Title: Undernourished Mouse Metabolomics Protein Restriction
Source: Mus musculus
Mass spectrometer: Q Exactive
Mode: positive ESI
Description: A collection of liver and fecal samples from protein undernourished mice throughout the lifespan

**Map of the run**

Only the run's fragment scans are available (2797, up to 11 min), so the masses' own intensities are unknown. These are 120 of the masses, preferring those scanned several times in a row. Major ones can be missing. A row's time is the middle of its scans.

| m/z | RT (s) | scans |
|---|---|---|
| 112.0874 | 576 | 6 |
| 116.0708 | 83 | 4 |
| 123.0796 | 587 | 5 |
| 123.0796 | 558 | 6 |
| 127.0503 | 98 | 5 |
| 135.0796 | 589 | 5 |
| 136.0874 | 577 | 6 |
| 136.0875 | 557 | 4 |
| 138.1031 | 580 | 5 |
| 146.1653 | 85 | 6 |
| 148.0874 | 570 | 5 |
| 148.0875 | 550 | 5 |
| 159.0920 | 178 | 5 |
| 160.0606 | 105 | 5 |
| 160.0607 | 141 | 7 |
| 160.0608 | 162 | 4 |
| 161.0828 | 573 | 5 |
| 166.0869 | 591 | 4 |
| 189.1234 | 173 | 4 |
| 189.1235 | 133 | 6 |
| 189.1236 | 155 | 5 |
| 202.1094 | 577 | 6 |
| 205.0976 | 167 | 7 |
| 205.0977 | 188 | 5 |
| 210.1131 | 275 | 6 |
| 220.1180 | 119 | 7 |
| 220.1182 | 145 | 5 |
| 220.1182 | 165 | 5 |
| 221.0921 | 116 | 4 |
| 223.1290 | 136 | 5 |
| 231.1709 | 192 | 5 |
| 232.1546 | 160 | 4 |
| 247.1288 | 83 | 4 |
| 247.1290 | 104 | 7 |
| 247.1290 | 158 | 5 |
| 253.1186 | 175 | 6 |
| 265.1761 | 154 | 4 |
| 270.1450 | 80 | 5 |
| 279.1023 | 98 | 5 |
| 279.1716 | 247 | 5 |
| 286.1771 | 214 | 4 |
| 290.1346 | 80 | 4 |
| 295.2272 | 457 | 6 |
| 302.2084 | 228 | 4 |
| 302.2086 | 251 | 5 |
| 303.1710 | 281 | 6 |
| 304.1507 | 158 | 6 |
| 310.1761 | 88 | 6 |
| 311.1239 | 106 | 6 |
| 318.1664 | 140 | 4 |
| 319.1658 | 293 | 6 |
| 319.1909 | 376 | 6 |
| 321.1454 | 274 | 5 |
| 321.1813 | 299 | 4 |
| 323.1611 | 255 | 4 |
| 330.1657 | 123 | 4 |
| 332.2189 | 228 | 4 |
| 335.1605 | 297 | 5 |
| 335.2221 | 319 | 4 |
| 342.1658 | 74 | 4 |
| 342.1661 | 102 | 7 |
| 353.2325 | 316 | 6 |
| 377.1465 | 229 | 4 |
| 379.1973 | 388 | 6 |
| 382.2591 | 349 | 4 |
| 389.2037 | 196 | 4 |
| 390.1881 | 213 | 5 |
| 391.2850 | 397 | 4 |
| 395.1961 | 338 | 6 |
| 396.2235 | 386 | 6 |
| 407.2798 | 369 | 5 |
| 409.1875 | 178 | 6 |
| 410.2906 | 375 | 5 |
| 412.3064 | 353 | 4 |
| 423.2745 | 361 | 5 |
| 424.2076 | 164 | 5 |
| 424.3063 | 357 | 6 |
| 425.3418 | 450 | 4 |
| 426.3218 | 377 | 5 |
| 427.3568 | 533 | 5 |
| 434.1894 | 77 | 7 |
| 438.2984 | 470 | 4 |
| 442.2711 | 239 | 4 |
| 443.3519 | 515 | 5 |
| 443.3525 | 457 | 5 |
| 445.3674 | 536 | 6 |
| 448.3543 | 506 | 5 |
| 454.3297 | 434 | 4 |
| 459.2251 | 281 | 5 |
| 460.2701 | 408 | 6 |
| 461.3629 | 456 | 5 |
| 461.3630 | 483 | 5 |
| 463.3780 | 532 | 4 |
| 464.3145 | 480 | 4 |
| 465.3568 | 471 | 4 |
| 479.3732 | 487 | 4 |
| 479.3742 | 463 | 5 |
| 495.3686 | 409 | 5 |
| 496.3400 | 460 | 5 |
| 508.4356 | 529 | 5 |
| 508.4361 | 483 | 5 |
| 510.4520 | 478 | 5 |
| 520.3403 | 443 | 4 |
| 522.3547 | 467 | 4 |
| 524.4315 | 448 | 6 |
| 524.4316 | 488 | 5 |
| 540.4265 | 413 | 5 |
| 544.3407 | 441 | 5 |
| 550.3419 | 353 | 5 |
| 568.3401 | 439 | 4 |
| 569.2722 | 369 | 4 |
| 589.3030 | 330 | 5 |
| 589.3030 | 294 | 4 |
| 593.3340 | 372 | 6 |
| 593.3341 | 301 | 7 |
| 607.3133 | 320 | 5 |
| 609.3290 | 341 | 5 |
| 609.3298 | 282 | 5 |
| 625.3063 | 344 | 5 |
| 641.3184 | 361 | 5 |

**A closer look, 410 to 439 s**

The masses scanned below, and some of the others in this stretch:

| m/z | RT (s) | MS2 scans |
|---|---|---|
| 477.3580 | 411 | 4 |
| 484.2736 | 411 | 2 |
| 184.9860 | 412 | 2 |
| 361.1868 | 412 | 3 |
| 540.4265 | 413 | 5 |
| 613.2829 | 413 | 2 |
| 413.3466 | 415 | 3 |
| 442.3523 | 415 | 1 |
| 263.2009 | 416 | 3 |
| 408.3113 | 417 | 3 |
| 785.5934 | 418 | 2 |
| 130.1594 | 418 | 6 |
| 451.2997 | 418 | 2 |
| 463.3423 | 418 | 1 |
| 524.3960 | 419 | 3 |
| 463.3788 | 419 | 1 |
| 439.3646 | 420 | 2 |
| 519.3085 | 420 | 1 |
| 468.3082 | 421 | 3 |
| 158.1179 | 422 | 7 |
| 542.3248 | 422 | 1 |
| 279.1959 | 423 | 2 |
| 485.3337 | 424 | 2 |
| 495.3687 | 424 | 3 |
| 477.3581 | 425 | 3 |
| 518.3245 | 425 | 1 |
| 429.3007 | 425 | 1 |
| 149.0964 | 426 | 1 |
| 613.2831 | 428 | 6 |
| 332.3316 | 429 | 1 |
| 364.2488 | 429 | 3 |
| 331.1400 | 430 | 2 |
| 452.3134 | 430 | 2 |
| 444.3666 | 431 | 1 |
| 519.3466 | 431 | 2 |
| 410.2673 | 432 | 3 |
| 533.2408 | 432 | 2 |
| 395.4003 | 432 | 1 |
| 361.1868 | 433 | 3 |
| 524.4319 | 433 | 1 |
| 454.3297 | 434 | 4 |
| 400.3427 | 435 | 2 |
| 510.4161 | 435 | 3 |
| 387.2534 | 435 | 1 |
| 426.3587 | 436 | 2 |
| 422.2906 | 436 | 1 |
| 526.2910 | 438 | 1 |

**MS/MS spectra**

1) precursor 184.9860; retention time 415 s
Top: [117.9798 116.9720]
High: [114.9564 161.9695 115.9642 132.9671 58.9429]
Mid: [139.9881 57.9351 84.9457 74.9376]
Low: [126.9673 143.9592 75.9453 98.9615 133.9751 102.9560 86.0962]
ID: Likely inorganic or metal-containing ion.

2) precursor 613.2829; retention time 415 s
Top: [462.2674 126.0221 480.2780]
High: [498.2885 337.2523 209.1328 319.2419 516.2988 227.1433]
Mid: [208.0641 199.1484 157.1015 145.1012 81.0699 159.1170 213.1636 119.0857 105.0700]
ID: Composition C26H49N2O10S2+; not identified further. Likely class: Steroids and steroid derivatives.
Fragment ions:
- 516.2988 C26H46NO7S+ (H3NO3S lost)
- 227.1433 C16H19O+
- 213.1636 C16H21+
- 208.0641 C7H14NO4S+
- 199.1484 C15H19+
- 159.1170 C12H15+
- 157.1015 C12H13+
- 145.1012 C11H13+
- 126.0221 C2H8NO3S+
- 119.0857 C9H11+
- 105.0700 C8H9+
- 81.0699 C6H9+

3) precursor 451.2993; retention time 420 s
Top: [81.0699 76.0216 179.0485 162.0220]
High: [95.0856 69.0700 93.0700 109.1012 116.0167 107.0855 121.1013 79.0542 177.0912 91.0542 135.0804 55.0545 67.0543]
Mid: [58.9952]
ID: C25H43N2O3S+; most likely C25H42N2O3S as [M+H]+. No structure assigned. Likely class: Carboxylic acids and derivatives.
Fragment ions:
- 177.0912 C11H13O2+
- 162.0220 C5H8NO3S+
- 135.0804 C9H11O+
- 121.1013 C9H13+
- 116.0167 C4H6NOS+
- 109.1012 C8H13+
- 107.0855 C8H11+
- 95.0856 C7H11+
- 93.0700 C7H9+
- 91.0542 C7H7+
- 81.0699 C6H9+
- 79.0542 C6H7+
- 76.0216 C2H6NS+
- 69.0700 C5H9+
- 67.0543 C5H7+
- 58.9952 C2H3S+
- 55.0545 C4H7+
Possible structures for C25H42N2O3S [M+H]+ (probability):
- S-[(2E,6E,10E)-geranylgeranyl]-cysteinylglycine, CC(C)=CCCC(C)=CCCC(C)=CCCC(C)=CCSCC(N)C(=O)NCC(=O)O: 0.47
- other: 0.53

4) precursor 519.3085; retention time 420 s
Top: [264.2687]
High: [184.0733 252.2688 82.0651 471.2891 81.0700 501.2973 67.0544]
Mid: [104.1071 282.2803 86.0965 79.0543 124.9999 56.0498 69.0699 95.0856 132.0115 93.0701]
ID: Mass differences fit H2O to 501.2973. Small ions: 104.1071 C5H14NO+, 95.0856 C7H11+, 93.0701 C7H9+, 86.0965 C5H12N+, 82.0651 C5H8N+, 81.0700 C6H9+, 79.0543 C6H7+, 69.0699 C5H9+, 67.0544 C5H7+, 56.0498 C3H6N+. No confident formula. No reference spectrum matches.

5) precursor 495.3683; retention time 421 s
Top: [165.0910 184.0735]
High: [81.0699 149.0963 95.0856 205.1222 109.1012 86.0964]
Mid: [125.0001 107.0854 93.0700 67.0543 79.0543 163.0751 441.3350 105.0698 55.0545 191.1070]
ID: Mass differences fit 3 H2O to 441.3350. Small ions: 149.0963 C10H13O+, 109.1012 C8H13+, 107.0854 C8H11+, 105.0698 C8H9+, 95.0856 C7H11+, 93.0700 C7H9+, 86.0964 C5H12N+, 81.0699 C6H9+, 79.0543 C6H7+, 67.0543 C5H7+, 55.0545 C4H7+. No confident formula. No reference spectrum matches.

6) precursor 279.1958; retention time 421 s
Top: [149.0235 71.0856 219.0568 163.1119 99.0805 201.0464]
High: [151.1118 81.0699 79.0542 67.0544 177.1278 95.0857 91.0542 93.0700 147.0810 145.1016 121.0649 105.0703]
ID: Composition C17H27O3+; not identified further.
Fragment ions:
- 177.1278 C12H17O+
- 163.1119 C11H15O+
- 151.1118 C10H15O+
- 147.0810 C10H11O+
- 145.1016 C11H13+
- 121.0649 C8H9O+
- 105.0703 C8H9+
- 99.0805 C6H11O+
- 95.0857 C7H11+
- 93.0700 C7H9+
- 91.0542 C7H7+
- 81.0699 C6H9+
- 79.0542 C6H7+
- 71.0856 C5H11+
- 67.0544 C5H7+

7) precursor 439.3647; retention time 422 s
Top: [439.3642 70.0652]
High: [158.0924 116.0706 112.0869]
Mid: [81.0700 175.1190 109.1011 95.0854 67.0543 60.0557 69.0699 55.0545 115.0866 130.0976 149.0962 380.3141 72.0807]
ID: Tentatively the lipid FA 18:1 amide of arginine (C24H46N4O3, [M+H]+).
Fragment ions:
- 439.3642 C24H47N4O3+ precursor
- 380.3141 C21H40N4O2+•
- 175.1190 C6H15N4O2+
- 158.0924 C6H12N3O2+
- 149.0962 C10H13O+
- 130.0976 C5H12N3O+
- 116.0706 C5H10NO2+
- 115.0866 C5H11N2O+
- 112.0869 C5H10N3+
- 109.1011 C8H13+
- 95.0854 C7H11+
- 81.0700 C6H9+
- 72.0807 C4H10N+
- 70.0652 C4H8N+
- 69.0699 C5H9+
- 67.0543 C5H7+
- 55.0545 C4H7+

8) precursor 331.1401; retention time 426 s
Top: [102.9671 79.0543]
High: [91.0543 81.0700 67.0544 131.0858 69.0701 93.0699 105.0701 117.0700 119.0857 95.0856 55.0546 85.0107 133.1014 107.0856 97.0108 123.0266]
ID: Candidate ion formulas, none certain: C16H27O3S2+, score 0.53. Under C16H27O3S2+: assigned product ions: 133.1014 C10H13+, 131.0858 C10H11+, 123.0266 C7H7S+, 119.0857 C9H11+, 117.0700 C9H9+, 107.0856 C8H11+, 105.0701 C8H9+, 102.9671 C3H3S2+, 97.0108 C5H5S+, 95.0856 C7H11+, 93.0699 C7H9+, 91.0543 C7H7+, 85.0107 C4H5S+, 81.0700 C6H9+, 79.0543 C6H7+, 69.0701 C5H9+, 67.0544 C5H7+, 55.0546 C4H7+. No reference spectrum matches.

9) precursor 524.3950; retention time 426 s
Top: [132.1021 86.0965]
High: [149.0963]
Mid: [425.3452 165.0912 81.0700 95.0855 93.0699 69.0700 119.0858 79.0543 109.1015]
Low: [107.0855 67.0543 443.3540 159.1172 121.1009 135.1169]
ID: Ion formula probably C30H54NO6+. Another ion of the same compound would help confirm this.
Fragment ions:
- 165.0912 C10H13O2+
- 149.0963 C10H13O+
- 132.1021 C6H14NO2+
- 119.0858 C9H11+
- 109.1015 C8H13+
- 95.0855 C7H11+
- 93.0699 C7H9+
- 86.0965 C5H12N+
- 81.0700 C6H9+
- 79.0543 C6H7+
- 69.0700 C5H9+

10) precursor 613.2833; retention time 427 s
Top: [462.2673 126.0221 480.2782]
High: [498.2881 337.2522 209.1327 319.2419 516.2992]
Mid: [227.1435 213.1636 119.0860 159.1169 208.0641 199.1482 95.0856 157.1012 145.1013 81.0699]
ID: Tentatively 3-Sulfocholyltaurine, CC(CCC(=O)NCCS(=O)(=O)O)C1CCC2C3C(O)CC4CC(OS(=O)(=O)O)CCC4(C)C3CC(O)C12C or a related isomer (C26H45NO10S2, [M+NH4]+). Likely class: Steroids and steroid derivatives.
Fragment ions:
- 516.2992 C26H46NO7S+ (H3NO3S lost)
- 480.2782 C22H42NO10+
- 227.1435 C16H19O+
- 213.1636 C16H21+
- 208.0641 C7H14NO4S+
- 199.1482 C15H19+
- 159.1169 C12H15+
- 157.1012 C12H13+
- 145.1013 C11H13+
- 126.0221 C2H8NO3S+
- 119.0860 C9H11+
- 95.0856 C7H11+
- 81.0699 C6H9+
Possible structures for C26H45NO10S2 [M+NH4]+ (probability):
- 3-Sulfocholyltaurine, CC(CCC(=O)NCCS(=O)(=O)O)C1CCC2C3C(O)CC4CC(OS(=O)(=O)O)CCC4(C)C3CC(O)C12C: 0.26
- CC(CCC(=O)NCCS(=O)(=O)O)C1CCC2C3C(OS(=O)(=O)O)CC4CC(O)CCC4(C)C3CC(O)C12C: 0.16
- other: 0.58

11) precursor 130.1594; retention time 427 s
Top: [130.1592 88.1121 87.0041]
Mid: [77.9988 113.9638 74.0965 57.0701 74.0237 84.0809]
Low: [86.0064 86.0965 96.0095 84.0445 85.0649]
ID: Composition C8H20N+; not identified further.

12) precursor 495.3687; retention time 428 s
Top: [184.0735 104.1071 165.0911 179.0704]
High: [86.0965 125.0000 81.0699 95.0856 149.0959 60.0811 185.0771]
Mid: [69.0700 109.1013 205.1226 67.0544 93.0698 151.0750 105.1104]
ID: Small ions: 109.1013 C8H13+, 104.1071 C5H14NO+, 95.0856 C7H11+, 93.0698 C7H9+, 86.0965 C5H12N+, 81.0699 C6H9+, 69.0700 C5H9+, 67.0544 C5H7+, 60.0811 C3H10N+. No confident formula. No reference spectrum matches.

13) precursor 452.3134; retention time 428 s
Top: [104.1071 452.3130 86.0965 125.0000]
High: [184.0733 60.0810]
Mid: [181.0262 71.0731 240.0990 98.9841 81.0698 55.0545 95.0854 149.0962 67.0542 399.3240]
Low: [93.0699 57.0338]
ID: C22H47NO6P+; most likely C22H46NO6P as [M+H]+. No structure assigned. Likely class: Glycerophospholipids.
Fragment ions:
- 452.3130 C22H47NO6P+ precursor
- 240.0990 C8H19NO5P+
- 184.0733 C5H15NO4P+
- 181.0262 C5H10O5P+
- 149.0962 C10H13O+
- 125.0000 C2H6O4P+
- 104.1071 C5H14NO+
- 98.9841 H4O4P+
- 95.0854 C7H11+
- 86.0965 C5H12N+
- 81.0698 C6H9+
- 67.0542 C5H7+
- 60.0810 C3H10N+
- 55.0545 C4H7+

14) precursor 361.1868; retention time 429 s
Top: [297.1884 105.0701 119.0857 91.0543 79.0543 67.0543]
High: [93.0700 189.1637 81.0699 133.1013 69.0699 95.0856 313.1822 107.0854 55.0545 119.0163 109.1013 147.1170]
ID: Mass differences fit CH4S to 313.1822. Small ions: 147.1170 C11H15+, 133.1013 C10H13+, 119.0857 C9H11+, 109.1013 C8H13+, 107.0854 C8H11+, 105.0701 C8H9+, 95.0856 C7H11+, 93.0700 C7H9+, 91.0543 C7H7+, 81.0699 C6H9+, 79.0543 C6H7+, 69.0699 C5H9+, 67.0543 C5H7+, 55.0545 C4H7+. Candidate ion formulas, none certain: C18H33O3S2+, score 0.34. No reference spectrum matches.

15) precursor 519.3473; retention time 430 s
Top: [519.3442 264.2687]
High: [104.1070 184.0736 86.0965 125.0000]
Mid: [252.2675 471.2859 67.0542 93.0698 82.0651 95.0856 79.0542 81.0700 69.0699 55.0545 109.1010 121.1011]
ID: Small ions: 121.1011 C9H13+, 109.1010 C8H13+, 104.1070 C5H14NO+, 95.0856 C7H11+, 93.0698 C7H9+, 86.0965 C5H12N+, 82.0651 C5H8N+, 81.0700 C6H9+, 79.0542 C6H7+, 69.0699 C5H9+, 67.0542 C5H7+, 55.0545 C4H7+. No confident formula. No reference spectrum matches.

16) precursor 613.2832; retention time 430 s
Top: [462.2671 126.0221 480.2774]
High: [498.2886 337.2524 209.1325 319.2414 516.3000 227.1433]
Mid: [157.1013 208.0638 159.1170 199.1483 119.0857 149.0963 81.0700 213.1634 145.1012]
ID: Tentatively 3-Sulfocholyltaurine, CC(CCC(=O)NCCS(=O)(=O)O)C1CCC2C3C(O)CC4CC(OS(=O)(=O)O)CCC4(C)C3CC(O)C12C or a related isomer (C26H45NO10S2, [M+NH4]+). Likely class: Steroids and steroid derivatives.
Fragment ions:
- 516.3000 C26H46NO7S+ (H3NO3S lost)
- 227.1433 C16H19O+
- 213.1634 C16H21+
- 208.0638 C7H14NO4S+
- 199.1483 C15H19+
- 159.1170 C12H15+
- 157.1013 C12H13+
- 149.0963 C10H13O+
- 145.1012 C11H13+
- 126.0221 C2H8NO3S+
- 119.0857 C9H11+
- 81.0700 C6H9+
Possible structures for C26H45NO10S2 [M+NH4]+ (probability):
- 3-Sulfocholyltaurine, CC(CCC(=O)NCCS(=O)(=O)O)C1CCC2C3C(O)CC4CC(OS(=O)(=O)O)CCC4(C)C3CC(O)C12C: 0.26
- CC(CCC(=O)NCCS(=O)(=O)O)C1CCC2C3C(OS(=O)(=O)O)CC4CC(O)CCC4(C)C3CC(O)C12C: 0.16
- other: 0.58

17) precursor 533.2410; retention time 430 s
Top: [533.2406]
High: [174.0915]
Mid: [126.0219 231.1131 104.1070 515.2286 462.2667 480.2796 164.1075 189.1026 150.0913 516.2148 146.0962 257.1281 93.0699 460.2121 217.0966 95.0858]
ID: Mass differences fit NH3 to 516.2148, H2O to 515.2286. Small ions: 164.1075 C10H14NO+, 146.0962 C10H12N+, 104.1070 C5H14NO+, 95.0858 C7H11+, 93.0699 C7H9+. Candidate ion formulas, none certain: C32H32F3N2O2+, score 0.44; C32H34N2NaO4+, score 0.36; C29H33N4O6+, score 0.16. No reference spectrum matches.

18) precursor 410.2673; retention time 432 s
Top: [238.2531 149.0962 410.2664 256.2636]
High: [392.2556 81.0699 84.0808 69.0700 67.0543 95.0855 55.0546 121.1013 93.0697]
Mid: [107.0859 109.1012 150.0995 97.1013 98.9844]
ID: Likely the lipid LPE O-14:1 (C19H40NO6P, [M+H]+).
Fragment ions:
- 410.2664 C19H41NO6P+ precursor
- 392.2556 C19H39NO5P+ (H2O lost)
- 256.2636 C16H34NO+
- 238.2531 C16H32N+
- 149.0962 C10H13O+
- 121.1013 C9H13+
- 109.1012 C8H13+
- 107.0859 C8H11+
- 98.9844 H4O4P+
- 97.1013 C7H13+
- 95.0855 C7H11+
- 93.0697 C7H9+
- 84.0808 C5H10N+
- 81.0699 C6H9+
- 69.0700 C5H9+
- 67.0543 C5H7+
- 55.0546 C4H7+

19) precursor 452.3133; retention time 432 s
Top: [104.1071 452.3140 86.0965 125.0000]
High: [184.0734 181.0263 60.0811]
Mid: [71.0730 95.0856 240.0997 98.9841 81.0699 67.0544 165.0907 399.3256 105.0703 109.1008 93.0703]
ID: C22H47NO6P+; most likely C22H46NO6P as [M+H]+. No structure assigned. Likely class: Glycerophospholipids.
Fragment ions:
- 452.3140 C22H47NO6P+ precursor
- 240.0997 C8H19NO5P+
- 184.0734 C5H15NO4P+
- 181.0263 C5H10O5P+
- 165.0907 C10H13O2+
- 125.0000 C2H6O4P+
- 109.1008 C8H13+
- 105.0703 C8H9+
- 104.1071 C5H14NO+
- 98.9841 H4O4P+
- 95.0856 C7H11+
- 93.0703 C7H9+
- 86.0965 C5H12N+
- 81.0699 C6H9+
- 67.0544 C5H7+
- 60.0811 C3H10N+

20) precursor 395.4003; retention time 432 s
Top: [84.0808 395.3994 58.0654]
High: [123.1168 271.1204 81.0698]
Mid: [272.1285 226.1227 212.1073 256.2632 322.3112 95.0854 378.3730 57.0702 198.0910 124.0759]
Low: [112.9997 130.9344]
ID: Likely N-(2,2,6,6-tetramethylpiperidin-4-yl)hexadecanamide, CCCCCCCCCCCCCCCC(=O)NC1CC(C)(C)NC(C)(C)C1 or a close isomer (C25H50N2O, [M+H]+).
Fragment ions:
- 395.3994 C25H51N2O+ precursor
- 378.3730 C25H48NO+ (NH3 lost)
- 322.3112 C21H40NO+ (C4H11N lost)
- 256.2632 C16H34NO+
- 124.0759 C7H10NO+
- 123.1168 C9H15+
- 95.0854 C7H11+
- 84.0808 C5H10N+
- 81.0698 C6H9+
- 58.0654 C3H8N+
- 57.0702 C4H9+

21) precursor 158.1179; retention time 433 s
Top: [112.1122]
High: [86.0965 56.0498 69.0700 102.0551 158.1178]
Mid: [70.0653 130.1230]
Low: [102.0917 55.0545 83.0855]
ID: C8H16NO2+; most likely C8H15NO2 as [M+H]+. No structure assigned. Likely class: Carboxylic acids and derivatives.
Fragment ions:
- 158.1178 C8H16NO2+ precursor
- 130.1230 C7H16NO+ (CO lost)
- 112.1122 C7H14N+ (CH2O2 lost)
- 102.0551 C4H8NO2+ (C4H8 lost)
- 86.0965 C5H12N+ (C3H4O2 lost)
- 70.0653 C4H8N+ (C4H8O2 lost)
- 69.0700 C5H9+ (C3H7NO2 lost)
- 56.0498 C3H6N+
Possible structures for C8H15NO2 [M+H]+ (probability):
- 2-(ethenylamino)-4-methylpentanoic acid, C=CNC(CC(C)C)C(=O)O: 0.13
- 2-methyl-4-(2-methylpropyl)-1,3-oxazolidin-5-one, CC(C)CC1NC(C)OC1=O: 0.04
- other: 0.83

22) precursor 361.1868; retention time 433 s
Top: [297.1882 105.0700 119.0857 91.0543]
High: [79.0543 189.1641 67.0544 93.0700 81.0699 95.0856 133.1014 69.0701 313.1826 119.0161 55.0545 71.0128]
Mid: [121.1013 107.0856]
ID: Mass differences fit CH4S to 313.1826. Small ions: 133.1014 C10H13+, 121.1013 C9H13+, 119.0857 C9H11+, 107.0856 C8H11+, 105.0700 C8H9+, 95.0856 C7H11+, 93.0700 C7H9+, 91.0543 C7H7+, 81.0699 C6H9+, 79.0543 C6H7+, 71.0128 C3H3O2+, 69.0701 C5H9+, 67.0544 C5H7+, 55.0545 C4H7+. Candidate ion formulas, none certain: C18H33O3S2+, score 0.34. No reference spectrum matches.

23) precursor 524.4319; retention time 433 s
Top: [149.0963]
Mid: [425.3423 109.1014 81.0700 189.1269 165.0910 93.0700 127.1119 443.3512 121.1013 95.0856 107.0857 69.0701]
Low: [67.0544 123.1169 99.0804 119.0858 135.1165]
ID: Composition C31H58NO5+; not identified further.
Fragment ions:
- 443.3512 C29H47O3+
- 425.3423 C29H45O2+
- 189.1269 C13H17O+
- 165.0910 C10H13O2+
- 149.0963 C10H13O+
- 127.1119 C8H15O+
- 121.1013 C9H13+
- 109.1014 C8H13+
- 107.0857 C8H11+
- 95.0856 C7H11+
- 93.0700 C7H9+
- 81.0700 C6H9+
- 69.0701 C5H9+

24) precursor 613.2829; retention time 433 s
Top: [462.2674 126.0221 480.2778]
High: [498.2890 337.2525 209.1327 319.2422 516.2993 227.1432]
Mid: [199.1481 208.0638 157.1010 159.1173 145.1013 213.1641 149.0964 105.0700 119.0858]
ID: Composition C26H49N2O10S2+; not identified further. Likely class: Steroids and steroid derivatives.
Fragment ions:
- 516.2993 C26H46NO7S+ (H3NO3S lost)
- 227.1432 C16H19O+
- 213.1641 C16H21+
- 208.0638 C7H14NO4S+
- 199.1481 C15H19+
- 159.1173 C12H15+
- 157.1010 C12H13+
- 149.0964 C10H13O+
- 145.1013 C11H13+
- 126.0221 C2H8NO3S+
- 119.0858 C9H11+
- 105.0700 C8H9+

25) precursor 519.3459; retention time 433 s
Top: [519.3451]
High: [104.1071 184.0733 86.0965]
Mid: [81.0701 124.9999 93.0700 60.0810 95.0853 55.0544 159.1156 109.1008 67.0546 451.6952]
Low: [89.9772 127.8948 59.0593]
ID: Small ions: 109.1008 C8H13+, 104.1071 C5H14NO+, 95.0853 C7H11+, 93.0700 C7H9+, 86.0965 C5H12N+, 81.0701 C6H9+, 67.0546 C5H7+, 60.0810 C3H10N+, 55.0544 C4H7+. No confident formula. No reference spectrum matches.

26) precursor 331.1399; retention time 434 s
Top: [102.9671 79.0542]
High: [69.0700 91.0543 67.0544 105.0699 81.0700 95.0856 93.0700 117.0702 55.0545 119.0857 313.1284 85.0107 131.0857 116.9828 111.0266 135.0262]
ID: Mass differences fit H2O to 313.1284. Candidate ion formulas, none certain: C16H27O3S2+, score 0.61. Under C16H27O3S2+: fragment formulas: 313.1284 C16H25O2S2+, 135.0262 C8H7S+, 131.0857 C10H11+, 119.0857 C9H11+, 117.0702 C9H9+, 116.9828 C4H5S2+, 111.0266 C6H7S+, 105.0699 C8H9+, 102.9671 C3H3S2+, 95.0856 C7H11+, 93.0700 C7H9+, 91.0543 C7H7+, 85.0107 C4H5S+, 81.0700 C6H9+, 79.0542 C6H7+, 69.0700 C5H9+, 67.0544 C5H7+, 55.0545 C4H7+. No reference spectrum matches.

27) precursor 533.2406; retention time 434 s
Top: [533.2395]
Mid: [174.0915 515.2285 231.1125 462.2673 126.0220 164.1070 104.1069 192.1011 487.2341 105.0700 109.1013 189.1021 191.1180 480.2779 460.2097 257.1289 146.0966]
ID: Ion formula probably C29H33N4O6+.
Fragment ions:
- 533.2395 C29H33N4O6+ precursor
- 515.2285 C29H31N4O5+ (H2O lost)
- 487.2341 C28H31N4O4+ (CH2O2 lost)
- 460.2097 C26H28N4O4+•
- 257.1289 C15H17N2O2+
- 231.1125 C13H15N2O2+
- 192.1011 C11H14NO2+
- 191.1180 C11H15N2O+
- 189.1021 C11H13N2O+
- 174.0915 C11H12NO+
- 164.1070 C10H14NO+
- 146.0966 C10H12N+
- 109.1013 C8H13+
- 105.0700 C8H9+
- 104.1069 C5H14NO+

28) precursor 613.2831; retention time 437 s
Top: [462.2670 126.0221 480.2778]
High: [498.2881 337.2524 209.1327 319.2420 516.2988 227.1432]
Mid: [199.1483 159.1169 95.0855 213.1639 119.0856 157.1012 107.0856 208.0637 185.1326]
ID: Tentatively 3-Sulfocholyltaurine, CC(CCC(=O)NCCS(=O)(=O)O)C1CCC2C3C(O)CC4CC(OS(=O)(=O)O)CCC4(C)C3CC(O)C12C or a related isomer (C26H45NO10S2, [M+NH4]+). Likely class: Steroids and steroid derivatives.
Fragment ions:
- 516.2988 C26H46NO7S+ (H3NO3S lost)
- 227.1432 C16H19O+
- 213.1639 C16H21+
- 208.0637 C7H14NO4S+
- 199.1483 C15H19+
- 185.1326 C14H17+
- 159.1169 C12H15+
- 157.1012 C12H13+
- 126.0221 C2H8NO3S+
- 119.0856 C9H11+
- 107.0856 C8H11+
- 95.0855 C7H11+
Possible structures for C26H45NO10S2 [M+NH4]+ (probability):
- 3-Sulfocholyltaurine, CC(CCC(=O)NCCS(=O)(=O)O)C1CCC2C3C(O)CC4CC(OS(=O)(=O)O)CCC4(C)C3CC(O)C12C: 0.26
- CC(CCC(=O)NCCS(=O)(=O)O)C1CCC2C3C(OS(=O)(=O)O)CC4CC(O)CCC4(C)C3CC(O)C12C: 0.16
- other: 0.58

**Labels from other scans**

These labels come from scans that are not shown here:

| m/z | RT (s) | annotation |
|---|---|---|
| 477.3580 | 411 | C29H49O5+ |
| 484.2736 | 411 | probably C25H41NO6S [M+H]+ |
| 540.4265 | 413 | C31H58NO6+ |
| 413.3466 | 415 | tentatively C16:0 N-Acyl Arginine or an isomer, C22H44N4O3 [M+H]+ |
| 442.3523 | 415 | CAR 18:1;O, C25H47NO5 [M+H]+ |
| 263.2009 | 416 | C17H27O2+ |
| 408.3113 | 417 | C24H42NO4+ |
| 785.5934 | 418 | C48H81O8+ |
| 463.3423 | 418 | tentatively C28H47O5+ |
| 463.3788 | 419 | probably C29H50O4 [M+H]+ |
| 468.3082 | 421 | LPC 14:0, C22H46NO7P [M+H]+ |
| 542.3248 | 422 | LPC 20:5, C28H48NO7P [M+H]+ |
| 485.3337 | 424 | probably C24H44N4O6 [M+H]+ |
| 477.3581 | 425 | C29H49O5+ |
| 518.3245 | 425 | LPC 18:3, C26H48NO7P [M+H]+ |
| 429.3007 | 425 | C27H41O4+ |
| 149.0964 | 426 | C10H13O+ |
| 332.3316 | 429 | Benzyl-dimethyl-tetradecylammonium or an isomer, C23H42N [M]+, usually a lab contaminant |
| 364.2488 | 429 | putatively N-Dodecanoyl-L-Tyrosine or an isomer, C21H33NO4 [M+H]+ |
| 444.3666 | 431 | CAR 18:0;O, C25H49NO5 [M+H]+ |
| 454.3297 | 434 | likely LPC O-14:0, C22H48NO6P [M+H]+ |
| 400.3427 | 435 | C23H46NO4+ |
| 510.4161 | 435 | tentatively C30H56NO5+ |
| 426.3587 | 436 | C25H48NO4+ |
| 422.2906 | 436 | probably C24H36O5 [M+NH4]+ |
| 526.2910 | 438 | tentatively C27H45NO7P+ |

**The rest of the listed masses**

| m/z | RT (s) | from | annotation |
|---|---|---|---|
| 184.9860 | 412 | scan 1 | probably an inorganic or metal-containing ion |
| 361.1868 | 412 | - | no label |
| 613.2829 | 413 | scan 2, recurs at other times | C26H49N2O10S2+ (perhaps background, or a peak's tail) |
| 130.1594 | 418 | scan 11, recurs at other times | probably C8H20N+ (perhaps background, or a peak's tail) |
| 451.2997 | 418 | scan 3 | probably C25H42N2O3S [M+H]+ |
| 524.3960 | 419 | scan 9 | tentatively C30H54NO6+ |
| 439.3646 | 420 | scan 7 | tentatively FA 18:1 amide of arginine, C24H46N4O3 [M+H]+ |
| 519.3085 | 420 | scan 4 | no label |
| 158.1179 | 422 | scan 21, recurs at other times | probably C8H15NO2 [M+H]+ (perhaps background, or a peak's tail) |
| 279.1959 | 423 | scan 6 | C17H27O3+ |
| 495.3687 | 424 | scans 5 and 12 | no label |
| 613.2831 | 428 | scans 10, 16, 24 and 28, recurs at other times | tentatively 3-Sulfocholyltaurine or an isomer, C26H45NO10S2 [M+NH4]+ (perhaps background, or a peak's tail) |
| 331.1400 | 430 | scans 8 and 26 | no label |
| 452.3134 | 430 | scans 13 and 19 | probably C22H46NO6P [M+H]+ |
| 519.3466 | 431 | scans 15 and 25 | no label |
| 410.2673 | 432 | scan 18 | likely LPE O-14:1, C19H40NO6P [M+H]+ |
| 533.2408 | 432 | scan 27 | tentatively C29H33N4O6+ |
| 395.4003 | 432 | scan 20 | likely N-(2,2,6,6-tetramethylpiperidin-4-yl)hexadecanamide or an isomer, C25H50N2O [M+H]+, usually a lab contaminant |
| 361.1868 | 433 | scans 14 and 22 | no label |
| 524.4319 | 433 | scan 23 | C31H58NO5+ |
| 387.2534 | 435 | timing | probably [M+H-H2O]+ of the molecule that gives 422.2906 (C24H36O5) |

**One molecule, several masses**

- At 436 s, 2 masses probably come from one molecule, C24H36O5: 422.2906 [M+NH4]+ and 387.2534 [M+H-H2O]+.